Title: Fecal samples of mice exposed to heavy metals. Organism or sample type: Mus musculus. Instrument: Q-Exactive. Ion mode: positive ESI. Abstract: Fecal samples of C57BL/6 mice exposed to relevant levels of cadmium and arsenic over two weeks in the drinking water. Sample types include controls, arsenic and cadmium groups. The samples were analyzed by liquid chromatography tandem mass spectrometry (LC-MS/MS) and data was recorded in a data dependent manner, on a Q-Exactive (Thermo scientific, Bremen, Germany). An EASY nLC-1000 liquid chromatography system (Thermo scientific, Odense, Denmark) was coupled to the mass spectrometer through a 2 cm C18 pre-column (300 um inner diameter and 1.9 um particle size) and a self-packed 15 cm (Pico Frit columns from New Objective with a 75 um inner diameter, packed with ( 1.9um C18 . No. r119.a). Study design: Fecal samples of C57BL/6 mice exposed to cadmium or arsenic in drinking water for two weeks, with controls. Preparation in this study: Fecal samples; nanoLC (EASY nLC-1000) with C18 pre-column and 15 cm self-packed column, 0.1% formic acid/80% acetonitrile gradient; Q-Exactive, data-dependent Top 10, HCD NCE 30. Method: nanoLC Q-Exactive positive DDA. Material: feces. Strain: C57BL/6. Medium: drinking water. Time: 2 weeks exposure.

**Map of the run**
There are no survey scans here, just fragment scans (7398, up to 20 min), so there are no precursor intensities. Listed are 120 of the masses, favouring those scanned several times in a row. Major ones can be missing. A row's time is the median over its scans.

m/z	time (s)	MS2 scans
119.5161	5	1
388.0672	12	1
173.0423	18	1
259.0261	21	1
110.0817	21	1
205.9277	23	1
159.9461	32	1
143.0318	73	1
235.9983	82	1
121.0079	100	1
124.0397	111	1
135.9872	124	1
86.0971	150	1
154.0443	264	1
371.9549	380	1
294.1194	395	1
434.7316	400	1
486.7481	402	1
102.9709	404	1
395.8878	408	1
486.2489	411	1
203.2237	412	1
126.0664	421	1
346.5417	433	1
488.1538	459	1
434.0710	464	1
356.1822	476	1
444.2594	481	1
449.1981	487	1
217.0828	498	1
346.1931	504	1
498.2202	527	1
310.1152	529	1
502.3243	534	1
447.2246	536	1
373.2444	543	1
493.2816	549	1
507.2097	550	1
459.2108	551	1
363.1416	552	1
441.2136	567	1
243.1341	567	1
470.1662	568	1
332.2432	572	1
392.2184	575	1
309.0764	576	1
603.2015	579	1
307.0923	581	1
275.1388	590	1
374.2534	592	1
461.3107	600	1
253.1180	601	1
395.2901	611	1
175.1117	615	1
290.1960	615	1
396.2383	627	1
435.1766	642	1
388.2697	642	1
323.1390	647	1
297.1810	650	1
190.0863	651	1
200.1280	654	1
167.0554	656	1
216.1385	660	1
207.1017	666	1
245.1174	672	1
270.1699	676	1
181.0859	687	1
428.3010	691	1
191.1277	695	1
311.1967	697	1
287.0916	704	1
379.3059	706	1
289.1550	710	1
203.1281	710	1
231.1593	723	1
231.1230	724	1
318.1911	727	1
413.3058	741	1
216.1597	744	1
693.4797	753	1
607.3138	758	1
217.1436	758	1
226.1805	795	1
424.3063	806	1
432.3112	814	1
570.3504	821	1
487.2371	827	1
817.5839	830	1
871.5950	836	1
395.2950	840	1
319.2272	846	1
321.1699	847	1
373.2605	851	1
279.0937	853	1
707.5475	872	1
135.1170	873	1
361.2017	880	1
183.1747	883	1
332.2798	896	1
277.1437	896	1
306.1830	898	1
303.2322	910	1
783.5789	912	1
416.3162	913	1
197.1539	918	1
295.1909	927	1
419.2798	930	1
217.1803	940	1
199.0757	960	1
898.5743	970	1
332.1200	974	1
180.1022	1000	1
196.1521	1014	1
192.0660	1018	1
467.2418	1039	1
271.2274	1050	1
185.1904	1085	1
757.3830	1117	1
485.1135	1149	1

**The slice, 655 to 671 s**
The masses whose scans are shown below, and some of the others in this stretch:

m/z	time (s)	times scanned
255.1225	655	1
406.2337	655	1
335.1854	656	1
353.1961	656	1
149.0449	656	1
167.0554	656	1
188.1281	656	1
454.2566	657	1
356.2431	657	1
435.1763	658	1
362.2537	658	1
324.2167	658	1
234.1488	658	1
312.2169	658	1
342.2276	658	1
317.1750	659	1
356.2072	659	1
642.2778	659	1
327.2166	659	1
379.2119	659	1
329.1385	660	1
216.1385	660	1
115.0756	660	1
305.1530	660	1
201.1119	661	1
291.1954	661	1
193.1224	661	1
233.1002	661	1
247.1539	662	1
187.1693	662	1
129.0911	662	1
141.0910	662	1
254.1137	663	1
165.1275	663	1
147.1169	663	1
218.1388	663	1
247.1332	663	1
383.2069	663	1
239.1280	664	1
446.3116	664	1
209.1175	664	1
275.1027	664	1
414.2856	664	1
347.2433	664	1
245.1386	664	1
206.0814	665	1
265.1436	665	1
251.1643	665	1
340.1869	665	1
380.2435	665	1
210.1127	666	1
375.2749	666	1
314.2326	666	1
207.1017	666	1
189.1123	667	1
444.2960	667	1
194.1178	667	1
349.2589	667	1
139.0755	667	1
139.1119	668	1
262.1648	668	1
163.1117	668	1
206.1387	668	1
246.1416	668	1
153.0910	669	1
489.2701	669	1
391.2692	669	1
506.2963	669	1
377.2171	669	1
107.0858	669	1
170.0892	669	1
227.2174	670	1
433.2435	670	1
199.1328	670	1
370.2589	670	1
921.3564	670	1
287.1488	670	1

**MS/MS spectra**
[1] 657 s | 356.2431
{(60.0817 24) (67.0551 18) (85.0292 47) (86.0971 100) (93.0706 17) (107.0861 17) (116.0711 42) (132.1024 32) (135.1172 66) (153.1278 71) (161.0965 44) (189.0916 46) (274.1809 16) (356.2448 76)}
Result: Level 3: CAR 12:2;O | C19H33NO5 | [M+H]+.
Assigned peaks:
  60.0817 C3H10N+
  67.0551 C5H7+
  85.0292 C4H5O2+
  86.0971 C5H12N+
  93.0706 C7H9+
  107.0861 C8H11+
  116.0711 C5H10NO2+
  132.1024 C6H14NO2+
  135.1172 C10H15+
  153.1278 C10H17O+
  161.0965 C11H13O+
  189.0916 C12H13O2+
  274.1809 C17H24NO2+
  356.2448 precursor

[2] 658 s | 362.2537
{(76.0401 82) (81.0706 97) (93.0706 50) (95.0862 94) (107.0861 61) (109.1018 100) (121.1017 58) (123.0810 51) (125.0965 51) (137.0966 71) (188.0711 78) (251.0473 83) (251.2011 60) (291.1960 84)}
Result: The ion is C18H36NO6+. Estimated probability 0.99.
Assigned peaks:
  81.0706 C6H9+
  93.0706 C7H9+
  95.0862 C7H11+
  107.0861 C8H11+
  109.1018 C8H13+
  121.1017 C9H13+
  123.0810 C8H11O+
  125.0965 C8H13O+
  137.0966 C9H13O+
  251.2011 C16H27O2+
  291.1960 C18H27O3+

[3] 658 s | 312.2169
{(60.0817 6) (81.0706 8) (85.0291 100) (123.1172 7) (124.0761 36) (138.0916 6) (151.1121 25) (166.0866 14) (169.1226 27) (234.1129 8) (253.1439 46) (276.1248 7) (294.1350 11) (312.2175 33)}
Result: Fragments are those of a acylcarnitine. Mass fits CAR 10:2, C17H29NO4, as [M+H]+.
Assigned peaks:
  60.0817 C3H10N+
  81.0706 C6H9+
  85.0291 C4H5O2+
  123.1172 C9H15+
  124.0761 C7H10NO+
  138.0916 C8H12NO+
  151.1121 C10H15O+
  166.0866 C9H12NO2+
  169.1226 C10H17O2+
  253.1439 C14H21O4+ (loss of C3H9N)
  312.2175 precursor

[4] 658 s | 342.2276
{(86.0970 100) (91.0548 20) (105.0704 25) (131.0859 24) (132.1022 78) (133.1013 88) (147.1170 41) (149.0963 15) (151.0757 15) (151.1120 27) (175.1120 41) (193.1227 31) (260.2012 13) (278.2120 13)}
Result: C18H32NO5+; most likely C18H31NO5 as [M+H]+. No structure assigned. Estimated probability 0.98. Class: Carboxylic acids and derivatives.
Assigned peaks:
  86.0970 C5H12N+
  91.0548 C7H7+
  105.0704 C8H9+
  131.0859 C10H11+
  132.1022 C6H14NO2+
  133.1013 C10H13+
  147.1170 C11H15+
  149.0963 C10H13O+
  151.0757 C9H11O2+
  151.1120 C10H15O+
  175.1120 C12H15O+
  193.1227 C12H17O2+
  260.2012 C17H26NO+
  278.2120 C17H28NO2+ (loss of CH2O2 + H2O)

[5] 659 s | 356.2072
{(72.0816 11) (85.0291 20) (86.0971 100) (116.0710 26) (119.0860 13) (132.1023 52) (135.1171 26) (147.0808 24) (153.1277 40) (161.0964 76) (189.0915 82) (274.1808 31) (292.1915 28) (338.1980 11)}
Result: The ion is C18H30NO6+. Estimated probability 0.99. Class: Carboxylic acids and derivatives.
Assigned peaks:
  72.0816 C4H10N+
  85.0291 C4H5O2+
  86.0971 C5H12N+
  116.0710 C5H10NO2+
  119.0860 C9H11+
  132.1023 C6H14NO2+
  135.1171 C10H15+
  147.0808 C10H11O+
  153.1277 C10H17O+
  161.0964 C11H13O+
  189.0915 C12H13O2+
  274.1808 C17H24NO2+
  292.1915 C17H26NO3+ (loss of CH2O2 + H2O)
  338.1980 C18H28NO5+ (loss of H2O)

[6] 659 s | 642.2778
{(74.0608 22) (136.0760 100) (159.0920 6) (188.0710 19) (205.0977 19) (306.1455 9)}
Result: C31H40N5O10+; most likely C31H39N5O10 as [M+H]+. No structure assigned. Estimated probability 0.95. Class: Carboxylic acids and derivatives.
Assigned peaks:
  74.0608 C3H8NO+
  136.0760 C8H10NO+
  159.0920 C10H11N2+
  188.0710 C11H10NO2+
  205.0977 C11H13N2O2+
  306.1455 C15H20N3O4+
Structure candidates for C31H39N5O10 [M+H]+, most likely first:
  21% CC(O)C(=O)NC(C(=O)NC(Cc1ccc(O)cc1)C(=O)NC(C(=O)NC(Cc1c[nH]c2ccccc12)C(=O)O)C(C)O)C(C)O (in silico)
  79% something else

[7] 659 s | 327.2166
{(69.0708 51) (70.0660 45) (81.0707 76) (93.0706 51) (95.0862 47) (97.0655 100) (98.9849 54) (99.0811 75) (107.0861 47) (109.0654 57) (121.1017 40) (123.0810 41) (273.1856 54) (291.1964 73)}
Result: Neutral losses: 2 H2O to 291.1964, 3 H2O to 273.1856. By mass alone: 123.0810 C8H11O+, 121.1017 C9H13+, 109.0654 C7H9O+, 107.0861 C8H11+, 99.0811 C6H11O+, 97.0655 C6H9O+, 95.0862 C7H11+, 93.0706 C7H9+, 81.0707 C6H9+, 70.0660 C4H8N+, 69.0708 C5H9+. Often a marker: 70.0660 (proline immonium); isomers are possible. No formula scored well. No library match.

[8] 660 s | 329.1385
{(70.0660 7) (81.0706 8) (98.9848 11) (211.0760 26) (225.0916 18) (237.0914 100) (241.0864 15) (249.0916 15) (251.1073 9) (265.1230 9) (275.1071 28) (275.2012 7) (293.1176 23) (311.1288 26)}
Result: The ion is C19H21O5+. Estimated probability 1.00. Class: Diarylheptanoids.
Assigned peaks:
  81.0706 C6H9+
  211.0760 C14H11O2+
  225.0916 C15H13O2+
  237.0914 C16H13O2+ (loss of C3H8O3)
  241.0864 C15H13O3+ (loss of C4H8O2)
  249.0916 C17H13O2+
  251.1073 C17H15O2+ (loss of C2H6O3)
  265.1230 C18H17O2+ (loss of CH2O2 + H2O)
  275.1071 C19H15O2+ (loss of 3 H2O)
  293.1176 C19H17O3+ (loss of 2 H2O)
  311.1288 C19H19O4+ (loss of H2O)

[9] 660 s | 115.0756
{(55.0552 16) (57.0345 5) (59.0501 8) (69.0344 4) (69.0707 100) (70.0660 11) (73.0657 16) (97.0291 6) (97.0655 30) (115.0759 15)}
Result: Neutral losses: H2O to 97.0655, C2H2O to 73.0657, CH2O2 to 69.0707, C2H4O2 to 55.0552. By mass alone: 97.0655 C6H9O+, 73.0657 C4H9O+, 70.0660 C4H8N+, 69.0707 C5H9+, 59.0501 C3H7O+, 55.0552 C4H7+. No formula scored well. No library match.

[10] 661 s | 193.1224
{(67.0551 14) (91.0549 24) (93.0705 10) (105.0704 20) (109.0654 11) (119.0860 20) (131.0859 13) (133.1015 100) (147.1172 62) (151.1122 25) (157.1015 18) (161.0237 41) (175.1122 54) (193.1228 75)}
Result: The ion is C12H17O2+. Estimated probability 1.00.
Assigned peaks:
  67.0551 C5H7+
  91.0549 C7H7+
  93.0705 C7H9+
  105.0704 C8H9+ (loss of C4H8O2)
  109.0654 C7H9O+ (loss of C5H8O)
  119.0860 C9H11+ (loss of C3H6O2)
  131.0859 C10H11+ (loss of C2H6O2)
  133.1015 C10H13+ (loss of C2H4O2)
  147.1172 C11H15+ (loss of CH2O2)
  151.1122 C10H15O+ (loss of C2H2O)
  157.1015 C12H13+ (loss of 2 H2O)
  175.1122 C12H15O+ (loss of H2O)
  193.1228 precursor

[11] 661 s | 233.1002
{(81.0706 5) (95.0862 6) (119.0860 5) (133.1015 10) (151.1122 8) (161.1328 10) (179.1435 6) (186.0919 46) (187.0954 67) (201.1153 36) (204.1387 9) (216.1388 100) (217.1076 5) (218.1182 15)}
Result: The ion is C13H14NO3+. What was isolated is the M+1 isotope of that ion.

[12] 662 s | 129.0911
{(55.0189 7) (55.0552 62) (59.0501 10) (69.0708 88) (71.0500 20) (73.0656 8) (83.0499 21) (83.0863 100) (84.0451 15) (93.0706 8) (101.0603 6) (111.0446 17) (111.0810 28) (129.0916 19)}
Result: C7H13O2+; most likely C7H12O2 as [M+H]+. No structure assigned. Estimated probability 0.90.
Assigned peaks:
  55.0189 C3H3O+ (loss of C4H10O)
  55.0552 C4H7+ (loss of C3H6O2)
  59.0501 C3H7O+ (loss of C4H6O)
  69.0708 C5H9+ (loss of C2H4O2)
  71.0500 C4H7O+ (loss of C3H6O)
  73.0656 C4H9O+ (loss of C3H4O)
  83.0499 C5H7O+ (loss of C2H6O)
  83.0863 C6H11+ (loss of CH2O2)
  93.0706 C7H9+ (loss of 2 H2O)
  101.0603 C5H9O2+ (loss of C2H4)
  111.0810 C7H11O+ (loss of H2O)
  129.0916 precursor

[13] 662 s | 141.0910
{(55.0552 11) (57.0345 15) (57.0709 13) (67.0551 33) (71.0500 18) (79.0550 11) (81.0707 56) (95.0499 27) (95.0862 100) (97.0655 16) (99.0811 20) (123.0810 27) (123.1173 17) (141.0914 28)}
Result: The ion is C8H13O2+. May be an in-source fragment. Estimated probability 1.00.
Assigned peaks:
  55.0552 C4H7+ (loss of C4H6O2)
  57.0345 C3H5O+ (loss of C5H8O)
  57.0709 C4H9+ (loss of C4H4O2)
  67.0551 C5H7+ (loss of C3H6O2)
  71.0500 C4H7O+ (loss of C4H6O)
  79.0550 C6H7+ (loss of C2H6O2)
  81.0707 C6H9+ (loss of C2H4O2)
  95.0499 C6H7O+ (loss of C2H6O)
  95.0862 C7H11+ (loss of CH2O2)
  97.0655 C6H9O+ (loss of C2H4O)
  99.0811 C6H11O+ (loss of C2H2O)
  123.0810 C8H11O+ (loss of H2O)
  141.0914 precursor

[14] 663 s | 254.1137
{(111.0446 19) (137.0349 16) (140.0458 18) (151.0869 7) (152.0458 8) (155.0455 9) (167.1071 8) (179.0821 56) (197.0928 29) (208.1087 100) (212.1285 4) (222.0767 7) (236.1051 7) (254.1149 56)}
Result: Best ion formula, uncertain: C11H16N3O4+. Estimated probability 0.63.
Assigned peaks:
  111.0446 C6H7O2+
  137.0349 C6H5N2O2+
  140.0458 C5H6N3O2+
  151.0869 C8H11N2O+
  152.0458 C6H6N3O2+
  155.0455 C6H7N2O3+ (loss of C5H9NO)
  167.1071 C10H15O2+ (loss of CHN3O2)
  179.0821 C9H11N2O2+ (loss of C2H5NO2)
  197.0928 C9H13N2O3+ (loss of C2H3NO)
  208.1087 C10H14N3O2+ (loss of CH2O2)
  236.1051 C11H14N3O3+ (loss of H2O)
  254.1149 precursor

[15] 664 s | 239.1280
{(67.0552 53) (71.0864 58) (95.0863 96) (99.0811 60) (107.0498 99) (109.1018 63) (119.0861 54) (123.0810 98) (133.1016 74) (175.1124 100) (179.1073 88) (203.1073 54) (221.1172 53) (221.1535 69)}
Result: The ion is C13H19O4+. Estimated probability 0.98.
Assigned peaks:
  67.0552 C5H7+
  71.0864 C5H11+
  95.0863 C7H11+
  99.0811 C6H11O+
  107.0498 C7H7O+
  109.1018 C8H13+
  119.0861 C9H11+
  123.0810 C8H11O+
  133.1016 C10H13+
  175.1124 C12H15O+ (loss of CH2O2 + H2O)
  179.1073 C11H15O2+ (loss of C2H4O2)
  203.1073 C13H15O2+ (loss of 2 H2O)
  221.1172 C13H17O3+ (loss of H2O)

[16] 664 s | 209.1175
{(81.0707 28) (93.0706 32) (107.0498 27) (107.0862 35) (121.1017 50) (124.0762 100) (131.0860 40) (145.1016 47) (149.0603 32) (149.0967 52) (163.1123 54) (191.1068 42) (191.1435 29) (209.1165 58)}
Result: Neutral losses: H2O to 191.1068, CH2O2 to 163.1123, C2H4O2 to 149.0967, CH2O2 + H2O to 145.1016. By mass alone: 145.1016 C11H13+, 131.0860 C10H11+, 121.1017 C9H13+, 107.0862 C8H11+, 107.0498 C7H7O+, 93.0706 C7H9+, 81.0707 C6H9+. No formula scored well. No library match.

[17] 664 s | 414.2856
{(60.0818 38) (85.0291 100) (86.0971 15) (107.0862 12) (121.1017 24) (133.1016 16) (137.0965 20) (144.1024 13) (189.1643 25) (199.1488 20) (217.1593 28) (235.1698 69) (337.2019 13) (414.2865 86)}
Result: Lipid: CAR 15:2;O2 (C22H39NO6, [M+H]+).
Assigned peaks:
  60.0818 C3H10N+
  85.0291 C4H5O2+
  86.0971 C5H12N+
  107.0862 C8H11+
  121.1017 C9H13+
  133.1016 C10H13+
  137.0965 C9H13O+
  144.1024 C7H14NO2+
  189.1643 C14H21+
  199.1488 C15H19+
  217.1593 C15H21O+
  235.1698 C15H23O2+
  337.2019 C19H29O5+
  414.2865 precursor

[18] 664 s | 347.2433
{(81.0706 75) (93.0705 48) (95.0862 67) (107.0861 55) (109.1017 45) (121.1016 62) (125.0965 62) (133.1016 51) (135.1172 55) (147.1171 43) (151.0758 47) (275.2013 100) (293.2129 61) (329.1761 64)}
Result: C18H35O6+; most likely C18H34O6 as [M+H]+. No structure assigned. Estimated probability 0.94.
Assigned peaks:
  81.0706 C6H9+
  93.0705 C7H9+
  95.0862 C7H11+
  107.0861 C8H11+
  109.1017 C8H13+
  121.1016 C9H13+
  125.0965 C8H13O+
  133.1016 C10H13+
  135.1172 C10H15+
  147.1171 C11H15+
  151.0758 C9H11O2+
  275.2013 C18H27O2+
  293.2129 C18H29O3+ (loss of 3 H2O)

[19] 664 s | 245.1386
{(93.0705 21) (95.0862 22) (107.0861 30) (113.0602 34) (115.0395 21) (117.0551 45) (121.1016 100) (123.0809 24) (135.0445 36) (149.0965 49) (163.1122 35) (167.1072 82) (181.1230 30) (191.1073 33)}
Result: Formula C12H20O5 ([M+H]+), rings plus double bonds: 3. No structure assigned.
Assigned peaks:
  93.0705 C7H9+
  95.0862 C7H11+
  107.0861 C8H11+
  113.0602 C6H9O2+
  115.0395 C5H7O3+
  117.0551 C5H9O3+
  121.1016 C9H13+
  123.0809 C8H11O+
  149.0965 C10H13O+
  163.1122 C11H15O+
  167.1072 C10H15O2+ (loss of C2H6O3)
  181.1230 C11H17O2+ (loss of CH2O2 + H2O)
  191.1073 C12H15O2+ (loss of 3 H2O)

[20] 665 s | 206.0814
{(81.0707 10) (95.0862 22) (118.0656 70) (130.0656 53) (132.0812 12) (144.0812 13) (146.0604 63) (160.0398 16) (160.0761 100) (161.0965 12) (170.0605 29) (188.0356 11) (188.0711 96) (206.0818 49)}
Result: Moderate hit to Indolelactic acid, O=C(O)C(O)Cc1c[nH]c2ccccc12; C11H11NO3 as [M+H]+. The formula is firmer than the structure. Class: Organoheterocyclic compounds / Indoles and derivatives.
Assigned peaks:
  118.0656 C8H8N+ (loss of C3H4O3)
  130.0656 C9H8N+ (loss of C2H4O3)
  132.0812 C9H10N+ (loss of C2H2O3)
  144.0812 C10H10N+ (loss of CH2O3)
  146.0604 C9H8NO+ (loss of C2H4O2)
  160.0761 C10H10NO+ (loss of CH2O2)
  170.0605 C11H8NO+ (loss of 2 H2O)
  188.0711 C11H10NO2+ (loss of H2O)
  206.0818 precursor

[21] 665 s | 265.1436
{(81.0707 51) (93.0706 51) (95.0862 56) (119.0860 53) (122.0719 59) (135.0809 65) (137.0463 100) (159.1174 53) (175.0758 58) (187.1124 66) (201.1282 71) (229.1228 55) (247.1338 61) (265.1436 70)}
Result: C15H21O4+; most likely C15H20O4 as [M+H]+. No structure assigned. Estimated probability 0.75. Class: Prenol lipids.
Assigned peaks:
  81.0707 C6H9+
  93.0706 C7H9+
  95.0862 C7H11+
  119.0860 C9H11+
  135.0809 C9H11O+
  159.1174 C12H15+
  175.0758 C11H11O2+ (loss of C4H10O2)
  187.1124 C13H15O+ (loss of C2H6O3)
  201.1282 C14H17O+ (loss of CH2O2 + H2O)
  229.1228 C15H17O2+ (loss of 2 H2O)
  247.1338 C15H19O3+ (loss of H2O)
  265.1436 precursor

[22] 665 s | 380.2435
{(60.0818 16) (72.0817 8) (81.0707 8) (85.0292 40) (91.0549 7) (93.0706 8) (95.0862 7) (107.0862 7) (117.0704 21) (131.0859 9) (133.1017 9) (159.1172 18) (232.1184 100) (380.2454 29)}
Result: A weak lead: CAR 14:4;O, C21H33NO5, [M+H]+. Estimated probability 0.58.
Assigned peaks:
  60.0818 C3H10N+
  72.0817 C4H10N+
  81.0707 C6H9+
  85.0292 C4H5O2+
  91.0549 C7H7+
  93.0706 C7H9+
  95.0862 C7H11+
  107.0862 C8H11+
  117.0704 C9H9+
  131.0859 C10H11+
  133.1017 C10H13+
  159.1172 C12H15+
  232.1184 C10H18NO5+
  380.2454 precursor

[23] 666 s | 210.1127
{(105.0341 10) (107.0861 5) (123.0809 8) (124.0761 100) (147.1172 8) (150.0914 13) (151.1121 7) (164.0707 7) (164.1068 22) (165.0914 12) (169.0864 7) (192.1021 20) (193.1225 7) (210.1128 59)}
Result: C11H16NO3+; most likely C11H15NO3 as [M+H]+. No structure assigned. Estimated probability 0.80.
Assigned peaks:
  105.0341 C7H5O+
  107.0861 C8H11+
  123.0809 C8H11O+ (loss of C3H5NO2)
  124.0761 C7H10NO+ (loss of C4H6O2)
  150.0914 C9H12NO+ (loss of C2H4O2)
  151.1121 C10H15O+ (loss of CHNO2)
  164.0707 C9H10NO2+ (loss of C2H6O)
  164.1068 C10H14NO+ (loss of CH2O2)
  165.0914 C10H13O2+ (loss of CH3NO)
  169.0864 C9H13O3+ (loss of C2H3N)
  192.1021 C11H14NO2+ (loss of H2O)
  210.1128 precursor

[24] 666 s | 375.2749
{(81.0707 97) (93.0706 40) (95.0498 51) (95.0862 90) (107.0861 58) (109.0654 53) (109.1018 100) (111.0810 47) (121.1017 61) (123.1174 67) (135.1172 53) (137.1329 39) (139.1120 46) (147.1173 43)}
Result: By mass alone: 147.1173 C11H15+, 137.1329 C10H17+, 135.1172 C10H15+, 123.1174 C9H15+, 121.1017 C9H13+, 111.0810 C7H11O+, 109.1018 C8H13+, 109.0654 C7H9O+, 107.0861 C8H11+, 95.0862 C7H11+, 95.0498 C6H7O+, 93.0706 C7H9+, 81.0707 C6H9+. No formula scored well. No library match.

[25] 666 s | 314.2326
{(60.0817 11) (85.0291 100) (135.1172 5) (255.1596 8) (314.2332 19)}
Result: [M]+ of CAR 10:1, C17H32NO4; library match, given at the level the spectrum supports. Double-bond position and branching are not determined. Belongs to acylcarnitine.
Assigned peaks:
  60.0817 C3H10N+
  85.0291 C4H5O2+
  135.1172 C10H15+
  255.1596 C14H23O4+ (loss of C3H9N)
  314.2332 precursor

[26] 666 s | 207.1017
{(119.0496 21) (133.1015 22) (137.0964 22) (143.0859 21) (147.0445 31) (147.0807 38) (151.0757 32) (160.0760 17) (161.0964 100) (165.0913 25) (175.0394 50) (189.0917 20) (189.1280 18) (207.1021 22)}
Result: The ion is C12H15O3+. Estimated probability 1.00.
Assigned peaks:
  119.0496 C8H7O+ (loss of C4H8O2)
  133.1015 C10H13+ (loss of C2H2O3)
  137.0964 C9H13O+ (loss of C3H2O2)
  143.0859 C11H11+ (loss of CH2O2 + H2O)
  147.0445 C9H7O2+ (loss of C3H8O)
  147.0807 C10H11O+ (loss of C2H4O2)
  151.0757 C9H11O2+ (loss of C3H4O)
  161.0964 C11H13O+ (loss of CH2O2)
  165.0913 C10H13O2+ (loss of C2H2O)
  189.0917 C12H13O2+ (loss of H2O)
  207.1021 precursor

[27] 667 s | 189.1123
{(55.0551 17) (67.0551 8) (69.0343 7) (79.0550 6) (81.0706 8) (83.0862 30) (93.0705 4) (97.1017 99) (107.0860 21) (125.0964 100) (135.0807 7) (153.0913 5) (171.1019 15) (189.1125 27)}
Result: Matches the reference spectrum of Azelaic acid. Formula C9H16O4, ion [M+H]+, structure O=C(O)CCCCCCCC(=O)O. Belongs to Lipids and lipid-like molecules / Fatty Acyls.
Assigned peaks:
  55.0551 C4H7+
  67.0551 C5H7+
  69.0343 C4H5O+
  79.0550 C6H7+
  81.0706 C6H9+
  83.0862 C6H11+
  93.0705 C7H9+
  97.1017 C7H13+ (loss of C2H4O4)
  107.0860 C8H11+
  125.0964 C8H13O+ (loss of CH2O2 + H2O)
  135.0807 C9H11O+ (loss of 3 H2O)
  153.0913 C9H13O2+ (loss of 2 H2O)
  171.1019 C9H15O3+ (loss of H2O)
  189.1125 precursor

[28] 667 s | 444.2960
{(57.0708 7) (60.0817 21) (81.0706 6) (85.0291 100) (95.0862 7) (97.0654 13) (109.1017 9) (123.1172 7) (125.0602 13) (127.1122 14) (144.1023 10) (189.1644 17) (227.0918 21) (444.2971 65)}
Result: C23H42NO7+; most likely C23H41NO7 as [M+H]+. No structure assigned. Estimated probability 0.75. Class: Fatty Acyls.
Assigned peaks:
  57.0708 C4H9+
  60.0817 C3H10N+
  81.0706 C6H9+
  85.0291 C4H5O2+
  95.0862 C7H11+
  97.0654 C6H9O+
  109.1017 C8H13+
  123.1172 C9H15+
  125.0602 C7H9O2+
  127.1122 C8H15O+
  144.1023 C7H14NO2+
  189.1644 C14H21+
  227.0918 C11H15O5+
  444.2971 precursor

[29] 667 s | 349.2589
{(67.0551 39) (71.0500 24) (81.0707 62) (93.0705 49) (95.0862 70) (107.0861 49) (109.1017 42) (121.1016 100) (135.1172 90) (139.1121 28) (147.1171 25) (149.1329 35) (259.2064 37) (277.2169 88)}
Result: C18H37O6+; most likely C18H36O6 as [M+H]+. No structure assigned. Estimated probability 0.97. Class: Fatty Acyls.
Assigned peaks:
  67.0551 C5H7+
  71.0500 C4H7O+
  81.0707 C6H9+
  93.0705 C7H9+
  95.0862 C7H11+
  107.0861 C8H11+
  109.1017 C8H13+
  121.1016 C9H13+
  135.1172 C10H15+
  139.1121 C9H15O+
  147.1171 C11H15+
  149.1329 C11H17+
  259.2064 C18H27O+
  277.2169 C18H29O2+
Structure candidates for C18H36O6 [M+H]+, most likely first:
  19% 9,10,12,13-Tetrahydroxyoctadecanoic acid, CCCCCC(O)C(O)CC(O)C(O)CCCCCCCC(=O)O
  5% O=C(O)CCCCCCCC(O)CCC(O)C(O)CCCCCO (in silico)
  76% something else

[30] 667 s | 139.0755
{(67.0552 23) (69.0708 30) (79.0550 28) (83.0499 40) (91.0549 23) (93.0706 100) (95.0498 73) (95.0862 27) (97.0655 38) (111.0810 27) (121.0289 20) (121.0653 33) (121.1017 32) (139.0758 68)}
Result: The ion is C8H11O2+. Estimated probability 1.00.
Assigned peaks:
  67.0552 C5H7+ (loss of C3H4O2)
  69.0708 C5H9+ (loss of C3H2O2)
  79.0550 C6H7+ (loss of C2H4O2)
  83.0499 C5H7O+ (loss of C3H4O)
  91.0549 C7H7+ (loss of CH4O2)
  93.0706 C7H9+ (loss of CH2O2)
  95.0498 C6H7O+ (loss of C2H4O)
  95.0862 C7H11+ (loss of CO2)
  97.0655 C6H9O+ (loss of C2H2O)
  111.0810 C7H11O+ (loss of CO)
  121.0653 C8H9O+ (loss of H2O)
  139.0758 precursor

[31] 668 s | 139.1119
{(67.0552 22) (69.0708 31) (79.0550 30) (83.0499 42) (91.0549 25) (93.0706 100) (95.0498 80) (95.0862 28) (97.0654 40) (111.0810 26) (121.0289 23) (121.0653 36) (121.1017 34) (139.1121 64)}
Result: The ion is C9H15O+. Estimated probability 1.00.
Assigned peaks:
  67.0552 C5H7+ (loss of C4H8O)
  69.0708 C5H9+ (loss of C4H6O)
  79.0550 C6H7+ (loss of C3H8O)
  83.0499 C5H7O+ (loss of C4H8)
  91.0549 C7H7+
  93.0706 C7H9+ (loss of C2H6O)
  95.0498 C6H7O+ (loss of C3H8)
  95.0862 C7H11+ (loss of C2H4O)
  97.0654 C6H9O+ (loss of C3H6)
  111.0810 C7H11O+ (loss of C2H4)
  121.1017 C9H13+ (loss of H2O)
  139.1121 precursor

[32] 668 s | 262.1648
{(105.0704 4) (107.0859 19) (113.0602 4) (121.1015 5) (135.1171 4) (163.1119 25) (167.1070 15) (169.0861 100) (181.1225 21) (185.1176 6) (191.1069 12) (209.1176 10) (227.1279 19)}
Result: Comes out with scan 19, and together they fit one molecule, C12H20O5, as [M+H]+ there and [M+NH4]+ here. That would make the ion C12H24NO5+.
Assigned peaks:
  105.0704 C8H9+
  107.0859 C8H11+
  113.0602 C6H9O2+
  121.1015 C9H13+
  135.1171 C10H15+
  163.1119 C11H15O+
  167.1070 C10H15O2+
  169.0861 C9H13O3+
  181.1225 C11H17O2+
  185.1176 C10H17O3+ (loss of C2H7NO2)
  191.1069 C12H15O2+
  209.1176 C12H17O3+ (loss of 2 H2O + NH3)
  227.1279 C12H19O4+ (loss of H2O + NH3)

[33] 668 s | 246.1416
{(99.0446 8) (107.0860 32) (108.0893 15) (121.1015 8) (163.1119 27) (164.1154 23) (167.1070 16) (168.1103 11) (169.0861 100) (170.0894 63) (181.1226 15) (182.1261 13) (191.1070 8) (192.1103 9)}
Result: The ion is C12H21O5+. What was isolated is the M+1 isotope of that ion. Estimated probability 0.97.

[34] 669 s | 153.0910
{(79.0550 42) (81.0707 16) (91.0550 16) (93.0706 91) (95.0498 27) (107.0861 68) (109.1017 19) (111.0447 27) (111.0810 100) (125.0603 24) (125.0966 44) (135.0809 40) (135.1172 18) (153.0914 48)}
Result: The ion is C9H13O2+. Estimated probability 1.00.
Assigned peaks:
  79.0550 C6H7+ (loss of C3H6O2)
  81.0707 C6H9+ (loss of C3H4O2)
  91.0550 C7H7+ (loss of C2H6O2)
  93.0706 C7H9+ (loss of C2H4O2)
  95.0498 C6H7O+ (loss of C3H6O)
  107.0861 C8H11+ (loss of CH2O2)
  109.1017 C8H13+ (loss of CO2)
  111.0447 C6H7O2+ (loss of C3H6)
  111.0810 C7H11O+ (loss of C2H2O)
  125.0603 C7H9O2+ (loss of C2H4)
  125.0966 C8H13O+ (loss of CO)
  135.0809 C9H11O+ (loss of H2O)
  153.0914 precursor

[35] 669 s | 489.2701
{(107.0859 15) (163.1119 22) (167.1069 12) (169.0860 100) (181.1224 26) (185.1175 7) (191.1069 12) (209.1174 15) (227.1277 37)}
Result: The ion is C24H41O10+. Estimated probability 0.99.
Assigned peaks:
  107.0859 C8H11+
  163.1119 C11H15O+
  167.1069 C10H15O2+
  169.0860 C9H13O3+
  181.1224 C11H17O2+
  185.1175 C10H17O3+
  191.1069 C12H15O2+
  209.1174 C12H17O3+
  227.1277 C12H19O4+

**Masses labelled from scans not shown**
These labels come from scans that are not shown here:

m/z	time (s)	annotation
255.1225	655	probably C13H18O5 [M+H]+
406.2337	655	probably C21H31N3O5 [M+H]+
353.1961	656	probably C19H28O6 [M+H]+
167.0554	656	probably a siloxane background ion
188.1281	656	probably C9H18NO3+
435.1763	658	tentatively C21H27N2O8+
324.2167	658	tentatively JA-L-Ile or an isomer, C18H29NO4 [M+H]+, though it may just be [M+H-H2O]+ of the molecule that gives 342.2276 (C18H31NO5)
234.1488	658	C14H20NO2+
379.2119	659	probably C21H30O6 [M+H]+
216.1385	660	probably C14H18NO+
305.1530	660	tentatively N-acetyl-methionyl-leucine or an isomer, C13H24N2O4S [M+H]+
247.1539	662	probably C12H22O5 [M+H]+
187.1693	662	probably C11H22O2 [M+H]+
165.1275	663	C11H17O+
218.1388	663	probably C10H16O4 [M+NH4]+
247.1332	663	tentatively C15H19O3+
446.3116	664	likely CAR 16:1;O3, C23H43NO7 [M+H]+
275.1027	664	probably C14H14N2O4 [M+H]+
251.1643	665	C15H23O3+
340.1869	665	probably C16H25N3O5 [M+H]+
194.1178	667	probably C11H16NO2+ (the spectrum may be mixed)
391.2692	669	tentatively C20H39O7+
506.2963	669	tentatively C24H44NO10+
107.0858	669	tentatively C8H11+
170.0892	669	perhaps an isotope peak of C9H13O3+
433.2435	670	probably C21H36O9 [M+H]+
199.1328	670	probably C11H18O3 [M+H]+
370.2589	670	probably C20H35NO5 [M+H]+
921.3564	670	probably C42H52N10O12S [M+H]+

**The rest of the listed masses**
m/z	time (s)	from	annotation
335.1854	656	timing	probably [M+H-H2O]+ of the molecule that gives 353.1961 (C19H28O6)
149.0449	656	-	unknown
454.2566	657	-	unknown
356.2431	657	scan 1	CAR 12:2;O, C19H33NO5 [M+H]+
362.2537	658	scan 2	C18H36NO6+
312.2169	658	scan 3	CAR 10:2, C17H29NO4 [M+H]+
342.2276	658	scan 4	probably C18H31NO5 [M+H]+
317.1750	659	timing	probably [M+H-2H2O]+ of the molecule that gives 353.1961 (C19H28O6)
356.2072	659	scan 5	C18H30NO6+
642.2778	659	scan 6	probably C31H39N5O10 [M+H]+
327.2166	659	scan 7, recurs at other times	unknown (perhaps background, or a peak's tail)
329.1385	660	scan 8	C19H21O5+
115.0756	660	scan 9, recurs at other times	unknown (perhaps background, or a peak's tail)
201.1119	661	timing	probably [M+H]+ of the molecule that gives 218.1388 (C10H16O4)
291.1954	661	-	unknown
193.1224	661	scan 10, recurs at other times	C12H17O2+ (perhaps background, or a peak's tail)
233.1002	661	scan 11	perhaps an isotope peak of C13H14NO3+
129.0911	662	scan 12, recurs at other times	probably C7H12O2 [M+H]+ (perhaps background, or a peak's tail)
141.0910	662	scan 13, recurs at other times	C8H13O2+ (perhaps background, or a peak's tail)
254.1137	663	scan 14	tentatively C11H16N3O4+
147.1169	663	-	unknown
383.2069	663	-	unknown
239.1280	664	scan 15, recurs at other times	C13H19O4+ (perhaps background, or a peak's tail)
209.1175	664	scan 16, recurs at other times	unknown (perhaps background, or a peak's tail)
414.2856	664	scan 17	CAR 15:2;O2, C22H39NO6 [M+H]+
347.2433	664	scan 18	probably C18H34O6 [M+H]+
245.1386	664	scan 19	probably C12H20O5 [M+H]+
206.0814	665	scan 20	tentatively Indolelactic acid or an isomer, C11H11NO3 [M+H]+
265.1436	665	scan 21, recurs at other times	probably C15H20O4 [M+H]+ (perhaps background, or a peak's tail)
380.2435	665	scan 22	tentatively CAR 14:4;O, C21H33NO5 [M+H]+
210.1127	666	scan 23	probably C11H15NO3 [M+H]+
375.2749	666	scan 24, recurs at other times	unknown (perhaps background, or a peak's tail)
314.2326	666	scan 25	putatively CAR 10:1, C17H32NO4 [M]+
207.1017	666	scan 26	C12H15O3+
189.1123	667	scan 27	putatively Azelaic acid, C9H16O4 [M+H]+
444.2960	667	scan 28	probably C23H41NO7 [M+H]+
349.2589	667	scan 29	probably C18H36O6 [M+H]+
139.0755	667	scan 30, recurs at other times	C8H11O2+ (perhaps background, or a peak's tail)
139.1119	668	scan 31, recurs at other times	C9H15O+ (perhaps background, or a peak's tail)
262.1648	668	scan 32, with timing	probably [M+NH4]+ of the molecule that gives 245.1386 (C12H20O5)
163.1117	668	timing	probably [M+H-2H2O]+ of the molecule that gives 199.1328 (C11H18O3)
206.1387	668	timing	probably [M+NH4]+ of the molecule that gives 189.1123 (putatively Azelaic acid)
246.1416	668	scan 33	perhaps an isotope peak of C12H21O5+
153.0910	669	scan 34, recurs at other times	C9H13O2+ (perhaps background, or a peak's tail)
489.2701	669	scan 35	C24H41O10+
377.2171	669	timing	probably [2M+H]+ of the molecule that gives 189.1123 (putatively Azelaic acid)
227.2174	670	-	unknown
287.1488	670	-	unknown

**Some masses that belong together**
- At 656 s, 3 masses probably come from one molecule, C19H28O6: 353.1961 [M+H]+, 335.1854 [M+H-H2O]+ and 317.1750 [M+H-2H2O]+.
- At 663 s, 2 masses probably come from one molecule, C10H16O4: 218.1388 [M+NH4]+ and 201.1119 [M+H]+.
- At 664 s, 2 masses probably come from one molecule, C12H20O5: 245.1386 [M+H]+ and 262.1648 [M+NH4]+.
- At 667 s, 3 masses probably come from one molecule, putatively Azelaic acid (C9H16O4): 189.1123 [M+H]+, 206.1387 [M+NH4]+ and 377.2171 [2M+H]+.
- At 670 s, 2 masses probably come from one molecule, C11H18O3: 199.1328 [M+H]+ and 163.1117 [M+H-2H2O]+.